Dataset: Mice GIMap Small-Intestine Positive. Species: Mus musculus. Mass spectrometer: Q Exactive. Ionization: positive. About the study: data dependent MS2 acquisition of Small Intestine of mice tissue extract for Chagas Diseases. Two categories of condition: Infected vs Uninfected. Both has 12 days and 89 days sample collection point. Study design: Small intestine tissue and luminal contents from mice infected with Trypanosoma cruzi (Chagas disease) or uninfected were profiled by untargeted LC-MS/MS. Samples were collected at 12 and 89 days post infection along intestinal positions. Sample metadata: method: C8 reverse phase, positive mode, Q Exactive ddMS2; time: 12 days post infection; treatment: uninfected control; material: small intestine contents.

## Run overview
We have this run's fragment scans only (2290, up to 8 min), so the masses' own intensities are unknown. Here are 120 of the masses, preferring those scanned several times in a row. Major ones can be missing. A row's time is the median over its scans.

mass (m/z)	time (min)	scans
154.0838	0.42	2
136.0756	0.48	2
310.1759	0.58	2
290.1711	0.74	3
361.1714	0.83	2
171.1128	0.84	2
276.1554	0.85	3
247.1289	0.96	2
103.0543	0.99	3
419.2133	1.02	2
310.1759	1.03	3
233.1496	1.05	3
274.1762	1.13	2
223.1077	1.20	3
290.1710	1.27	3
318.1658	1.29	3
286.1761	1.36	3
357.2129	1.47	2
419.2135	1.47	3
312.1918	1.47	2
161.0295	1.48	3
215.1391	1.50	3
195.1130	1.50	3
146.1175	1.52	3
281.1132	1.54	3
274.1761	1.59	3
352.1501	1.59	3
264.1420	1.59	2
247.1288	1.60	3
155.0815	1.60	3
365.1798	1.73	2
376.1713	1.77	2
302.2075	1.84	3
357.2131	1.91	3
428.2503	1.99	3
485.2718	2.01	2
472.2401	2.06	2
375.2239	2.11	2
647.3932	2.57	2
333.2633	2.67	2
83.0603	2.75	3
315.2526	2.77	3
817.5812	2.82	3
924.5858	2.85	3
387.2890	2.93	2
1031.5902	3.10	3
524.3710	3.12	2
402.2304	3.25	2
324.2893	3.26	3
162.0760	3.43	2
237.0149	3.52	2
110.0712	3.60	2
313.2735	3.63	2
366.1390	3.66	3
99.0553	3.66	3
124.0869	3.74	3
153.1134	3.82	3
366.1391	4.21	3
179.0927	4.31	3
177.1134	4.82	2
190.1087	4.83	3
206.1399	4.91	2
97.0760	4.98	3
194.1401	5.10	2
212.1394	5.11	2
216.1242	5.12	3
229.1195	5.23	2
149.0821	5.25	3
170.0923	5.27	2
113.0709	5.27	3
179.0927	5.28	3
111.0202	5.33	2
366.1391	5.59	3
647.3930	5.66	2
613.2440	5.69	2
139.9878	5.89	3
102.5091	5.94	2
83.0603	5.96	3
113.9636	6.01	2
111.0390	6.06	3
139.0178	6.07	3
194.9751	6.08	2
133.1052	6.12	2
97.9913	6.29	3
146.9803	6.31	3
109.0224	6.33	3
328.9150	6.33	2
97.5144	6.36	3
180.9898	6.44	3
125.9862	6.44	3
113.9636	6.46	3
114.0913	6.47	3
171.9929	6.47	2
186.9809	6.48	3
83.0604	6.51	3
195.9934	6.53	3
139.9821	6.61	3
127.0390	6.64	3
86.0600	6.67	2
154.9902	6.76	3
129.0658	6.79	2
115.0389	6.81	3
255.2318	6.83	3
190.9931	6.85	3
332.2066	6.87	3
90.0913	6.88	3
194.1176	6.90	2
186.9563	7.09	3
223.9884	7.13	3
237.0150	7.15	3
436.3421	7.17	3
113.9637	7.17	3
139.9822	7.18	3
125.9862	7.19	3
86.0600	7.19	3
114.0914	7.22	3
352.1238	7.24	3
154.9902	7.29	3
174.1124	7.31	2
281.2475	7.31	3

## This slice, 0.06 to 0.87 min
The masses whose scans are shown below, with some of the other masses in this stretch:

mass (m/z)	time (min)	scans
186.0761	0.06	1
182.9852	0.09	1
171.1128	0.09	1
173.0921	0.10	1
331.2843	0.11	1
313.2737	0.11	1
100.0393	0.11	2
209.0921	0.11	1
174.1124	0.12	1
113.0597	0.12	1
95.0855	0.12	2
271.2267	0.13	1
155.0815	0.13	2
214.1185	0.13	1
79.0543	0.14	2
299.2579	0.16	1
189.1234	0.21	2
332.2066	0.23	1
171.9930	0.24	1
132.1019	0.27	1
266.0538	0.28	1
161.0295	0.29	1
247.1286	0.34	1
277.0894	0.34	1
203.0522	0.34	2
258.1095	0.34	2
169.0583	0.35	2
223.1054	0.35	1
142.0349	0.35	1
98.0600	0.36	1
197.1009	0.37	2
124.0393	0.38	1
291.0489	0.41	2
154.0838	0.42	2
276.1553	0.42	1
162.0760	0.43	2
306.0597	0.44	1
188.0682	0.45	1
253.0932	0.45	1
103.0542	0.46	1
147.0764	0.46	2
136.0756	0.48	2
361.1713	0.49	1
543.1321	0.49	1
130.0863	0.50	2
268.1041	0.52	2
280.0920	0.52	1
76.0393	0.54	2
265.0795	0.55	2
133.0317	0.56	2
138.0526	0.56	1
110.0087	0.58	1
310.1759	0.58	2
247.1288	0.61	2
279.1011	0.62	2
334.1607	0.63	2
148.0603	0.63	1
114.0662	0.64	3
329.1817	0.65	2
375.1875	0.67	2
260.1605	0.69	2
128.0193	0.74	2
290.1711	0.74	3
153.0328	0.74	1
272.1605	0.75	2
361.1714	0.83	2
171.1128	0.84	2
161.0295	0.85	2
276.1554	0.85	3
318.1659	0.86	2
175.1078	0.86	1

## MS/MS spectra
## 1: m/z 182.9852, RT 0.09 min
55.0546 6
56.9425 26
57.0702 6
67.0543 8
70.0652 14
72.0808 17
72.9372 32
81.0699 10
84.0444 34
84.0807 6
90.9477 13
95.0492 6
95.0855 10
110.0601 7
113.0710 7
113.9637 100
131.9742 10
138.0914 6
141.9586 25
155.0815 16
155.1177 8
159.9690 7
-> Likely inorganic or metal-containing ion. This scan alone may not settle the call. (p = 0.78)

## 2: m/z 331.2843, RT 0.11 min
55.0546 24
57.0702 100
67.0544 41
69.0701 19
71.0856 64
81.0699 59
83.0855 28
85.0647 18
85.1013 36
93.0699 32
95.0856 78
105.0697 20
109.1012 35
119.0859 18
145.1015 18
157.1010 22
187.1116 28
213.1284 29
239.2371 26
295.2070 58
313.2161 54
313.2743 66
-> Probably MG 16:0, C19H38O4, as [M+H]+. (p = 0.89).
Peak assignments:
- 55.0546 C4H7+
- 57.0702 C4H9+
- 67.0544 C5H7+
- 69.0701 C5H9+
- 71.0856 C5H11+
- 81.0699 C6H9+
- 83.0855 C6H11+
- 85.0647 C5H9O+
- 85.1013 C6H13+
- 93.0699 C7H9+
- 95.0856 C7H11+
- 105.0697 C8H9+
- 109.1012 C8H13+
- 119.0859 C9H11+
- 145.1015 C11H13+
- 239.2371 C16H31O+
- 313.2743 C19H37O3+

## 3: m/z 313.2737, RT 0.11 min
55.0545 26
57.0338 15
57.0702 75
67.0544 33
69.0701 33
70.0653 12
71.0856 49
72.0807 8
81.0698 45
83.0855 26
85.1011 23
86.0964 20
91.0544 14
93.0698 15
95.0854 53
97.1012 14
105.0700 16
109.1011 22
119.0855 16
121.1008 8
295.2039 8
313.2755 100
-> Appears at about the same time as scan 2, and the two masses fit one molecule, C19H38O4, as [M+H]+ there and [M+H-H2O]+ here. From this scan alone: By mass alone: 109.1011 C8H13+, 105.0700 C8H9+, 97.1012 C7H13+, 95.0854 C7H11+, 93.0698 C7H9+, 91.0544 C7H7+, 86.0964 C5H12N+, 85.1011 C6H13+, 83.0855 C6H11+, 81.0698 C6H9+, 72.0807 C4H10N+, 71.0856 C5H11+, 70.0653 C4H8N+, 69.0701 C5H9+, 67.0544 C5H7+, 57.0702 C4H9+, 57.0338 C3H5O+, 55.0545 C4H7+. Commonly read as 91.0544 (benzyl or tropylium), 86.0964 (leucine or isoleucine immonium), 70.0653 (proline immonium), though other structures fit. Formula: undetermined. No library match.

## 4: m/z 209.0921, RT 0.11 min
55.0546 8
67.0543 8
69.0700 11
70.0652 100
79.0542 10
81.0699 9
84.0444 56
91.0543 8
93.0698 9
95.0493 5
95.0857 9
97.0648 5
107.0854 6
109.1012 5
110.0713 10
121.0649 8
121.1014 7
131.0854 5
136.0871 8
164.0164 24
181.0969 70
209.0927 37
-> Ion formula probably C10H13N2O3+. (p = 0.71).
Peak assignments:
- 55.0546 C4H7+
- 67.0543 C5H7+
- 69.0700 C5H9+
- 70.0652 C4H8N+
- 79.0542 C6H7+
- 81.0699 C6H9+
- 84.0444 C4H6NO+
- 91.0543 C7H7+
- 93.0698 C7H9+
- 95.0493 C6H7O+
- 95.0857 C7H11+
- 97.0648 C6H9O+
- 107.0854 C8H11+
- 109.1012 C8H13+
- 121.0649 C8H9O+
- 121.1014 C9H13+
- 181.0969 C9H13N2O2+
- 209.0927 C10H13N2O3+ (precursor)
Candidates, with the chance of each:
- Cyclo(Pro-Glu), O=C(O)CCC1NC(=O)C2CCCN2C1=O as [M+H-H2O]+, p=0.39
- 1,7-diazatricyclo[7.3.0.03,7]dodecane-2,6,8-trione, O=C1C2CCC(=O)N2C(=O)C2CCCN12 as [M+H]+, p=0.07
- PyroGlu-Pro, O=C1CCC(C(=O)N2CCCC2C(=O)O)N1 as [M+H-H2O]+, p=0.04
- not listed, p=0.50

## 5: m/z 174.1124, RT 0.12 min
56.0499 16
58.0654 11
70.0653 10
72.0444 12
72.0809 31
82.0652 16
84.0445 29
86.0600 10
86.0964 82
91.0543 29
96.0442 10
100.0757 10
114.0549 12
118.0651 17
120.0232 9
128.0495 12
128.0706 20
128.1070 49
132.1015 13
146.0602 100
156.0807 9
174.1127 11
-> C8H16NO3+; most likely C8H15NO3 as [M+H]+. No structure assigned. (p = 0.92). Likely class: Carboxylic acids and derivatives.
Peak assignments:
- 56.0499 C3H6N+
- 58.0654 C3H8N+
- 70.0653 C4H8N+
- 72.0444 C3H6NO+
- 72.0809 C4H10N+
- 82.0652 C5H8N+
- 84.0445 C4H6NO+
- 86.0600 C4H8NO+
- 86.0964 C5H12N+
- 91.0543 C7H7+
- 96.0442 C5H6NO+
- 100.0757 C5H10NO+
- 114.0549 C5H8NO2+
- 128.0706 C6H10NO2+
- 128.1070 C7H14NO+
- 132.1015 C6H14NO2+
- 174.1127 C8H16NO3+ (precursor)
Candidates for C8H15NO3 [M+H]+, with the chance of each:
- N-acetyl-l-leucine, CC(=O)NC(CC(C)C)C(=O)O, p=0.37
- N-Acetyl-allo-isoleucine, CCC(C)C(NC(C)=O)C(=O)O, p=0.07
- N-acetyl-d-norleucine, CCCCC(NC(C)=O)C(=O)O, p=0.04
- not listed, p=0.52

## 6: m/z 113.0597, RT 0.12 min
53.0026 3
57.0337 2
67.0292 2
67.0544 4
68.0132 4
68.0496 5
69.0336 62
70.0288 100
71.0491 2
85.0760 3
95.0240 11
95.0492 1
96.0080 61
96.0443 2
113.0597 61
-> The ion is C6H9O2+.

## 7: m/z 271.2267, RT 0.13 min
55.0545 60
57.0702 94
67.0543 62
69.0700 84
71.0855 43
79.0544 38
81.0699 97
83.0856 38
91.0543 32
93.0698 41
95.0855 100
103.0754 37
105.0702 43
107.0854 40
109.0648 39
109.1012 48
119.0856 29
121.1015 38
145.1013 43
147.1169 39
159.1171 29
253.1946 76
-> By mass alone: 109.1012 C8H13+, 103.0754 C5H11O2+, 95.0855 C7H11+, 83.0856 C6H11+, 81.0699 C6H9+, 71.0855 C5H11+, 69.0700 C5H9+, 67.0543 C5H7+, 57.0702 C4H9+, 55.0545 C4H7+. Formula: undetermined. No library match.

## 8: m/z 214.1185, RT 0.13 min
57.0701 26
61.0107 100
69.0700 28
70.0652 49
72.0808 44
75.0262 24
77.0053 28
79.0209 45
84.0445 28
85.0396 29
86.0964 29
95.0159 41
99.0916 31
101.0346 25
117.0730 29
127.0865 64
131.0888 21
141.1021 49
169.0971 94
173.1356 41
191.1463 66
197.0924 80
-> The ion is C9H16N3O3+. This scan alone may not settle the call. (p = 0.94).
Peak assignments:
- 57.0701 C4H9+
- 69.0700 C5H9+
- 70.0652 C4H8N+
- 72.0808 C4H10N+
- 84.0445 C4H6NO+
- 85.0396 C3H5N2O+
- 86.0964 C5H12N+
- 99.0916 C5H11N2+
- 101.0346 C3H5N2O2+
- 127.0865 C6H11N2O+
- 141.1021 C7H13N2O+
- 169.0971 C8H13N2O2+
- 197.0924 C9H13N2O3+

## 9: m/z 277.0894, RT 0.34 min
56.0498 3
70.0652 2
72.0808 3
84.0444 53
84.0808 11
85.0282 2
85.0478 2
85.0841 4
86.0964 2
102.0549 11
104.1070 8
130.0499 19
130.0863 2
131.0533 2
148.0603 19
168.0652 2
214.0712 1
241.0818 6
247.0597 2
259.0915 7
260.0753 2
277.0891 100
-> By mass alone: 148.0603 C5H10NO4+, 130.0499 C5H8NO3+, 102.0549 C4H8NO2+, 84.0808 C5H10N+, 84.0444 C4H6NO+, 72.0808 C4H10N+, 56.0498 C3H6N+. Commonly read as 84.0808 (lysine or pipecolate immonium), 84.0444 (glutamate or glutamine fragment), though other structures fit. Formula: undetermined. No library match.

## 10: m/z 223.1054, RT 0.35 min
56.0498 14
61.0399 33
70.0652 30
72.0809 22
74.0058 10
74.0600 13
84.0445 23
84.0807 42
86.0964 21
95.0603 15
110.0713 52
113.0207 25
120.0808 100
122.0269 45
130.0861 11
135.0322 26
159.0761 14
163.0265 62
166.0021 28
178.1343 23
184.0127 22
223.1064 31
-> Ion formula probably C9H16N2NaO3+. This ion alone may not settle the call. (p = 0.73).
Peak assignments:
- 56.0498 C3H6N+
- 70.0652 C4H8N+
- 72.0809 C4H10N+
- 74.0600 C3H8NO+
- 84.0445 C4H6NO+
- 84.0807 C5H10N+
- 86.0964 C5H12N+
- 95.0603 C5H7N2+
- 113.0207 C3H6NaO3+
- 120.0808 C8H10N+
- 130.0861 C6H12NO2+
- 159.0761 C6H11N2O3+
- 223.1064 C9H16N2NaO3+ (precursor)

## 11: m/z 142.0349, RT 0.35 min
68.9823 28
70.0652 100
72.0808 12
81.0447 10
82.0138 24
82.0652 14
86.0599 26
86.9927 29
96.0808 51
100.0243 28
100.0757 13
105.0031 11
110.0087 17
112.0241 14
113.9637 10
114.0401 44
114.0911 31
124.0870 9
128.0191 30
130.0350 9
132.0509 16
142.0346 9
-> Mass differences fit CO to 114.0401, CH4O to 110.0087, C2H2O to 100.0243, C2H4O2 to 82.0138. Formula: undetermined. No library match.

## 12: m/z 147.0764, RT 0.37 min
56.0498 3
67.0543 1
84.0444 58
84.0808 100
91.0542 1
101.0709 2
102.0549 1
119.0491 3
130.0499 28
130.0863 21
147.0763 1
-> The ion is C5H11N2O3+.

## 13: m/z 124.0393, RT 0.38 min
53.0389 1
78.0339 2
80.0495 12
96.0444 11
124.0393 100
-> [M+H]+ of C6H5NO2; probably nicotinic acid, O=C(O)c1cccnc1 or a near isomer. (p = 0.75). Likely class: Pyridines and derivatives.
Peak assignments:
- 53.0389 C4H5+
- 78.0339 C5H4N+
- 80.0495 C5H6N+
- 96.0444 C5H6NO+
- 124.0393 C6H6NO2+ (precursor)
Candidates for C6H5NO2 [M+H]+, with the chance of each:
- nicotinic acid, O=C(O)c1cccnc1, p=0.37
- Isonicotinic acid, O=C(O)c1ccncc1, p=0.07
- 1,4-dihydrofuro[3,4-b]pyrrol-6-one, O=C1OCc2cc[nH]c21, p=0.03
- not listed, p=0.53

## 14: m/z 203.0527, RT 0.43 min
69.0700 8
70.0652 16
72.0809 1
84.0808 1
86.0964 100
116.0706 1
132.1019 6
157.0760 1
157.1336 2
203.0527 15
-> Formula: undetermined. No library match.

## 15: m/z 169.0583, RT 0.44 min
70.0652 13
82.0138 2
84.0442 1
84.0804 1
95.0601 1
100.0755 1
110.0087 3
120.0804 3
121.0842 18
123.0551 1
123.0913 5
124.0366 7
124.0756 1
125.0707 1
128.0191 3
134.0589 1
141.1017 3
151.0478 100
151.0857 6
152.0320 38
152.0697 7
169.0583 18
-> [M+Na]+ of C5H10N2O3; best candidate, uncertain: Glutamine, NC(=O)CCC(N)C(=O)O. (p = 0.51). Likely class: Carboxylic acids and derivatives.
Peak assignments:
- 70.0652 C4H8N+
- 124.0366 C4H7NNaO2+
- 151.0478 C5H8N2NaO2+
- 152.0320 C5H7NNaO3+
- 169.0583 C5H10N2NaO3+ (precursor)
Candidates for C5H10N2O3 [M+Na]+, with the chance of each:
- Glutamine, NC(=O)CCC(N)C(=O)O, p=0.51
- Isoglutamine, NC(=O)C(N)CCC(=O)O, p=0.05
- not listed, p=0.44

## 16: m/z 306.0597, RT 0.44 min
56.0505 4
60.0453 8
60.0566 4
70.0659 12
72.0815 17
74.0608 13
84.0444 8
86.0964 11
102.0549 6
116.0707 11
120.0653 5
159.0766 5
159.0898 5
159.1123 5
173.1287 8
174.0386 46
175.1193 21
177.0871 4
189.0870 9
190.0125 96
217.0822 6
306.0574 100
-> By mass alone: 159.0766 C6H11N2O3+, 120.0653 C4H10NO3+, 116.0707 C5H10NO2+, 102.0549 C4H8NO2+, 86.0964 C5H12N+, 84.0444 C4H6NO+. Tentative formulas, best first: C8H13N5O6P+, score 0.11. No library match.

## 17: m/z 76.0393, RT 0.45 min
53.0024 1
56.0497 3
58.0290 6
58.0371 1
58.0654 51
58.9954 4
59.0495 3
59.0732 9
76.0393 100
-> C2H6NO2+; most likely C2H5NO2 as [M+H]+. No structure assigned.

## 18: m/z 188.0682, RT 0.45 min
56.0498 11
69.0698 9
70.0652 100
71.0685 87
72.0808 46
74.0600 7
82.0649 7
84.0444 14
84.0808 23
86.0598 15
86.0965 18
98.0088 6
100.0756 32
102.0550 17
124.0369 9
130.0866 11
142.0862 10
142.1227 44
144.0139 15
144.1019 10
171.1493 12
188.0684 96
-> Ion formula probably C9H11NNaO2+. This ion alone may not settle the call.

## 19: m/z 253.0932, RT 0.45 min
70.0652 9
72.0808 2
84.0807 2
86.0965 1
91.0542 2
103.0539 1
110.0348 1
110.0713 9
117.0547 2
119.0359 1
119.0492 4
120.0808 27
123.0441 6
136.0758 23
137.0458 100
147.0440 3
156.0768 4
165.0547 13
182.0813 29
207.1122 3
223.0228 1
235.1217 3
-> [M+H]+ of C10H12N4O4, probably Deoxyinosine, O=c1[nH]cnc2c1ncn2C1CC(O)C(CO)O1. (p = 0.75). Likely class: Purine nucleosides.
Peak assignments:
- 70.0652 C4H8N+
- 110.0713 C5H8N3+
- 119.0492 C8H7O+
- 120.0808 C8H10N+
- 123.0441 C7H7O2+
- 136.0758 C8H10NO+
- 137.0458 C5H5N4O+ (piece *n1cnc2c(=O)[nH]cnc21)
- 156.0768 C6H10N3O2+
- 182.0813 C9H12NO3+
Candidates for C10H12N4O4 [M+H]+, with the chance of each:
- Deoxyinosine, O=c1[nH]cnc2c1ncn2C1CC(O)C(CO)O1, p=0.75
- not listed, p=0.25

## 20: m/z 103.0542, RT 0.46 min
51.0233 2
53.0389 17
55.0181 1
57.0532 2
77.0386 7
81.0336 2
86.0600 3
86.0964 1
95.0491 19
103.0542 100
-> The ion is C8H7+. (p = 1.00).
Peak assignments:
- 51.0233 C4H3+
- 53.0389 C4H5+
- 77.0386 C6H5+
- 103.0542 C8H7+ (precursor)

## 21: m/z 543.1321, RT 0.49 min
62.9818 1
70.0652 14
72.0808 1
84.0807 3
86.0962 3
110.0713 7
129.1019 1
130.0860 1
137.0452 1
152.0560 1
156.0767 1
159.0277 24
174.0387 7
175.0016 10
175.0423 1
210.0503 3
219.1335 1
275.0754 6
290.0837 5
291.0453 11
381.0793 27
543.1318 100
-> Mass differences fit C6H10O5 to 381.0793. By mass alone: 110.0713 C5H8N3+, 86.0962 C5H12N+, 84.0807 C5H10N+, 70.0652 C4H8N+. Commonly read as 110.0713 (histidine immonium), 70.0652 (proline immonium), though other structures fit. Formula: undetermined. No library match.

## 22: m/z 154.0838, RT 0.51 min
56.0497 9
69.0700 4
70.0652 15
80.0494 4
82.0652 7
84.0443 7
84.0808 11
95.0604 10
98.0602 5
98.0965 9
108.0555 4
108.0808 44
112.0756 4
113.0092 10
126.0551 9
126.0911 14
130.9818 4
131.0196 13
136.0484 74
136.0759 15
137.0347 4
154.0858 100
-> C8H12NO2+; most likely C8H11NO2 as [M+H]+. No structure assigned. (p = 0.78).
Peak assignments:
- 56.0497 C3H6N+
- 69.0700 C5H9+
- 70.0652 C4H8N+
- 80.0494 C5H6N+
- 82.0652 C5H8N+
- 84.0443 C4H6NO+
- 84.0808 C5H10N+
- 98.0602 C5H8NO+
- 98.0965 C6H12N+
- 108.0808 C7H10N+
- 112.0756 C6H10NO+
- 126.0551 C6H8NO2+
- 126.0911 C7H12NO+
- 136.0759 C8H10NO+
- 154.0858 C8H12NO2+ (precursor)

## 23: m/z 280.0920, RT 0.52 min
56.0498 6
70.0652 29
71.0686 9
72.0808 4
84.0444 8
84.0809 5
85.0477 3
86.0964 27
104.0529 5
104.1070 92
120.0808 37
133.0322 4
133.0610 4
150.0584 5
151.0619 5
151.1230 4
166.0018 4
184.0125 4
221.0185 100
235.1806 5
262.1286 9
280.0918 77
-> [M+Na]+ of C8H20NO6P, probably Glycero-3-phosphocholine, C[N+](C)(C)CCOP(=O)([O-])OCC(O)CO. (p = 0.84). Likely class: Glycerophospholipids.
Peak assignments:
- 56.0498 C3H6N+
- 70.0652 C4H8N+
- 72.0808 C4H10N+
- 84.0444 C4H6NO+
- 84.0809 C5H10N+
- 86.0964 C5H12N+
- 104.1070 C5H14NO+ choline
- 120.0808 C8H10N+
- 221.0185 C5H11NaO6P+ (piece *CCOP(=O)([O-])OCC(O)CO)
- 280.0918 C8H20NNaO6P+ (precursor)
Candidates for C8H20NO6P [M+Na]+, with the chance of each:
- Glycero-3-phosphocholine, C[N+](C)(C)CCOP(=O)([O-])OCC(O)CO, p=0.84
- beta-glycerylphosphocholine, C[N+](C)(C)CCOP(=O)([O-])OC(CO)CO, p=0.04
- not listed, p=0.12

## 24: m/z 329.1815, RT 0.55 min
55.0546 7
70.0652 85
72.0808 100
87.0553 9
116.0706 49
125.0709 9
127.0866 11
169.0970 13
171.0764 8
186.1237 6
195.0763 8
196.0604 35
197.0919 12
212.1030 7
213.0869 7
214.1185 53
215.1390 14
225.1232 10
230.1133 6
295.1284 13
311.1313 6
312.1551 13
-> [M+H]+ of C14H24N4O5; a weak lead is Val-Asn-Pro, CC(C)C(N)C(=O)NC(CC(N)=O)C(=O)N1CCCC1C(=O)O or something close to it. (p = 0.66).
Peak assignments:
- 55.0546 C4H7+
- 70.0652 C4H8N+
- 72.0808 C4H10N+
- 87.0553 C3H7N2O+
- 116.0706 C5H10NO2+
- 125.0709 C6H9N2O+
- 127.0866 C6H11N2O+
- 169.0970 C8H13N2O2+
- 171.0764 C7H11N2O3+
- 186.1237 C8H16N3O2+
- 195.0763 C9H11N2O3+
- 196.0604 C9H10NO4+
- 197.0919 C9H13N2O3+
- 212.1030 C9H14N3O3+
- 213.0869 C9H13N2O4+
- 214.1185 C9H16N3O3+
- 215.1390 C10H19N2O3+
- 225.1232 C11H17N2O3+
- 230.1133 C9H16N3O4+
- 312.1551 C14H22N3O5+

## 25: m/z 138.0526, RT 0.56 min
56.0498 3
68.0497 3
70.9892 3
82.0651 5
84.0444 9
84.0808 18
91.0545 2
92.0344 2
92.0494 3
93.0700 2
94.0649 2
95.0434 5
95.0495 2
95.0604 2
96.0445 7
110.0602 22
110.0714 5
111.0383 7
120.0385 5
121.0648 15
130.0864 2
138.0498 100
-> By mass alone: 96.0445 C5H6NO+, 84.0444 C4H6NO+, 82.0651 C5H8N+, 68.0497 C4H6N+, 56.0498 C3H6N+. Commonly read as 84.0444 (glutamate or glutamine fragment), though other structures fit. Formula: undetermined. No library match.

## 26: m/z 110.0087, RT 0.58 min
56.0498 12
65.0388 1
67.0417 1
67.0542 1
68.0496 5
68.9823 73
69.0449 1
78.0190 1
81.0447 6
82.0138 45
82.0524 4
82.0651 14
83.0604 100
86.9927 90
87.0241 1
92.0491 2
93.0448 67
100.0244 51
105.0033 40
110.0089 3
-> Reads as magnesium adduct ion (MgC3H4NO2+). (p = 0.80)

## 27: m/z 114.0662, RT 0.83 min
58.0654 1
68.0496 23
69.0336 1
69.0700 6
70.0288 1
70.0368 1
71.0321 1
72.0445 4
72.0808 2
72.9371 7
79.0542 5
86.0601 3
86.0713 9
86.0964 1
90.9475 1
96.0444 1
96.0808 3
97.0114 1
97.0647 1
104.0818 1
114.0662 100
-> The ion is C4H8N3O+.

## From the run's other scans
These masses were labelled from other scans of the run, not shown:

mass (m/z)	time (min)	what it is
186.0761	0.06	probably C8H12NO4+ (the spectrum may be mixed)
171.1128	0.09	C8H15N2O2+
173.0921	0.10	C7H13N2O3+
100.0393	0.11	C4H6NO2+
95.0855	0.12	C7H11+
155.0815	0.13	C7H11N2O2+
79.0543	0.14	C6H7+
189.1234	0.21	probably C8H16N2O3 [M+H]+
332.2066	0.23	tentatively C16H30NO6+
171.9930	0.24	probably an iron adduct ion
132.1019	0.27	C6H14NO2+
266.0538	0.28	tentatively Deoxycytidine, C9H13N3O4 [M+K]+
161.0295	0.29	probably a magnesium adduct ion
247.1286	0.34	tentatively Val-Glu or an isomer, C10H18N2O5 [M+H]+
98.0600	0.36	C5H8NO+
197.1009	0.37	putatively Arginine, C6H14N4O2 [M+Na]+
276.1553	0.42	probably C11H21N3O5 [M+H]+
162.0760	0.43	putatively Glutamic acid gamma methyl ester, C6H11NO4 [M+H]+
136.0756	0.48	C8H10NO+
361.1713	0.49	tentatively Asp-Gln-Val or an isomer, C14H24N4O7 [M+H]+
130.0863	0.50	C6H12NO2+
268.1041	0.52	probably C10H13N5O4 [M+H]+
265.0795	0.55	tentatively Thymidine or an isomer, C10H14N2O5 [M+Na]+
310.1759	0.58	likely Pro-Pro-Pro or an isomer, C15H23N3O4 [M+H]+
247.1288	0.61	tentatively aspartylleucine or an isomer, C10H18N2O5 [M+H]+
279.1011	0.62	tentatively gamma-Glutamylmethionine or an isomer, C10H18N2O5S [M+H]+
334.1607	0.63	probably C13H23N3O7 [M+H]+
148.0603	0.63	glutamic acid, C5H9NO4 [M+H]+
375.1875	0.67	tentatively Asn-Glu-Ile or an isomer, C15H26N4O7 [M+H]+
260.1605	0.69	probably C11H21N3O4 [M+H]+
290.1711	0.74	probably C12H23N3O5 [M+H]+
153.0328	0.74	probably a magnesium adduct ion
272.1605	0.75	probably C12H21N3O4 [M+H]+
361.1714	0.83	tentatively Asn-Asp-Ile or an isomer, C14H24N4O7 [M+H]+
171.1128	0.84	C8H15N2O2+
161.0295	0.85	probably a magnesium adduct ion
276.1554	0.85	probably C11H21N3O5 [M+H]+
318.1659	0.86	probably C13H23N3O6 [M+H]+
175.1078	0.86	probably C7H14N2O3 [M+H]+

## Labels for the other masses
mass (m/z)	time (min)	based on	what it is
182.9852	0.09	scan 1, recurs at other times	probably an inorganic or metal-containing ion (perhaps background, or a peak's tail)
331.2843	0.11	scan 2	likely MG 16:0, C19H38O4 [M+H]+
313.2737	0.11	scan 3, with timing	probably [M+H-H2O]+ of the molecule that gives 331.2843 (likely MG 16:0)
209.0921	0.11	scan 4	tentatively C10H13N2O3+
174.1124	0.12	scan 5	probably C8H15NO3 [M+H]+
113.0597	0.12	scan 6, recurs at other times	probably C6H9O2+ (perhaps background, or a peak's tail)
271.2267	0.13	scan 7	unlabelled
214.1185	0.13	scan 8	probably C9H16N3O3+
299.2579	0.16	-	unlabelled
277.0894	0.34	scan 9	unlabelled
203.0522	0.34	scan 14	unlabelled
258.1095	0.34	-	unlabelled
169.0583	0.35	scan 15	tentatively Glutamine, C5H10N2O3 [M+Na]+
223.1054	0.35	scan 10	tentatively C9H16N2NaO3+
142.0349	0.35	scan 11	unlabelled
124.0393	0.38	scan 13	likely nicotinic acid or an isomer, C6H5NO2 [M+H]+
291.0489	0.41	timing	probably [M+K]+ of the molecule that gives 253.0932 (likely Deoxyinosine)
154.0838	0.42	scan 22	probably C8H11NO2 [M+H]+
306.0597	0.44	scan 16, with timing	probably [M+K]+ of the molecule that gives 268.1041 (C10H13N5O4)
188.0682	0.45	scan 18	tentatively C9H11NNaO2+
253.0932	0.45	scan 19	likely Deoxyinosine, C10H12N4O4 [M+H]+
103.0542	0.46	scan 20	C8H7+
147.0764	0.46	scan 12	probably C5H11N2O3+
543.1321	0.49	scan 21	unlabelled
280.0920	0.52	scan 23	likely Glycero-3-phosphocholine, C8H20NO6P [M+Na]+
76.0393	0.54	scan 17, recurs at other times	probably C2H5NO2 [M+H]+ (perhaps background, or a peak's tail)
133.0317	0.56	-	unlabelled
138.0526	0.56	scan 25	unlabelled
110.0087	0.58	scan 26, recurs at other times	probably a magnesium adduct ion (perhaps background, or a peak's tail)
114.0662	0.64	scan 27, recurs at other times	probably C4H8N3O+ (perhaps background, or a peak's tail)
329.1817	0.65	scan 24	tentatively Val-Asn-Pro or an isomer, C14H24N4O5 [M+H]+
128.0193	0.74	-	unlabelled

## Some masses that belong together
- At 0.11 min, 2 masses probably come from one molecule, likely MG 16:0 (C19H38O4): 331.2843 [M+H]+ and 313.2737 [M+H-H2O]+.
- At 0.45 min, 2 masses probably come from one molecule, likely Deoxyinosine (C10H12N4O4): 253.0932 [M+H]+ and 291.0489 [M+K]+.
- At 0.52 min, 2 masses probably come from one molecule, C10H13N5O4: 268.1041 [M+H]+ and 306.0597 [M+K]+.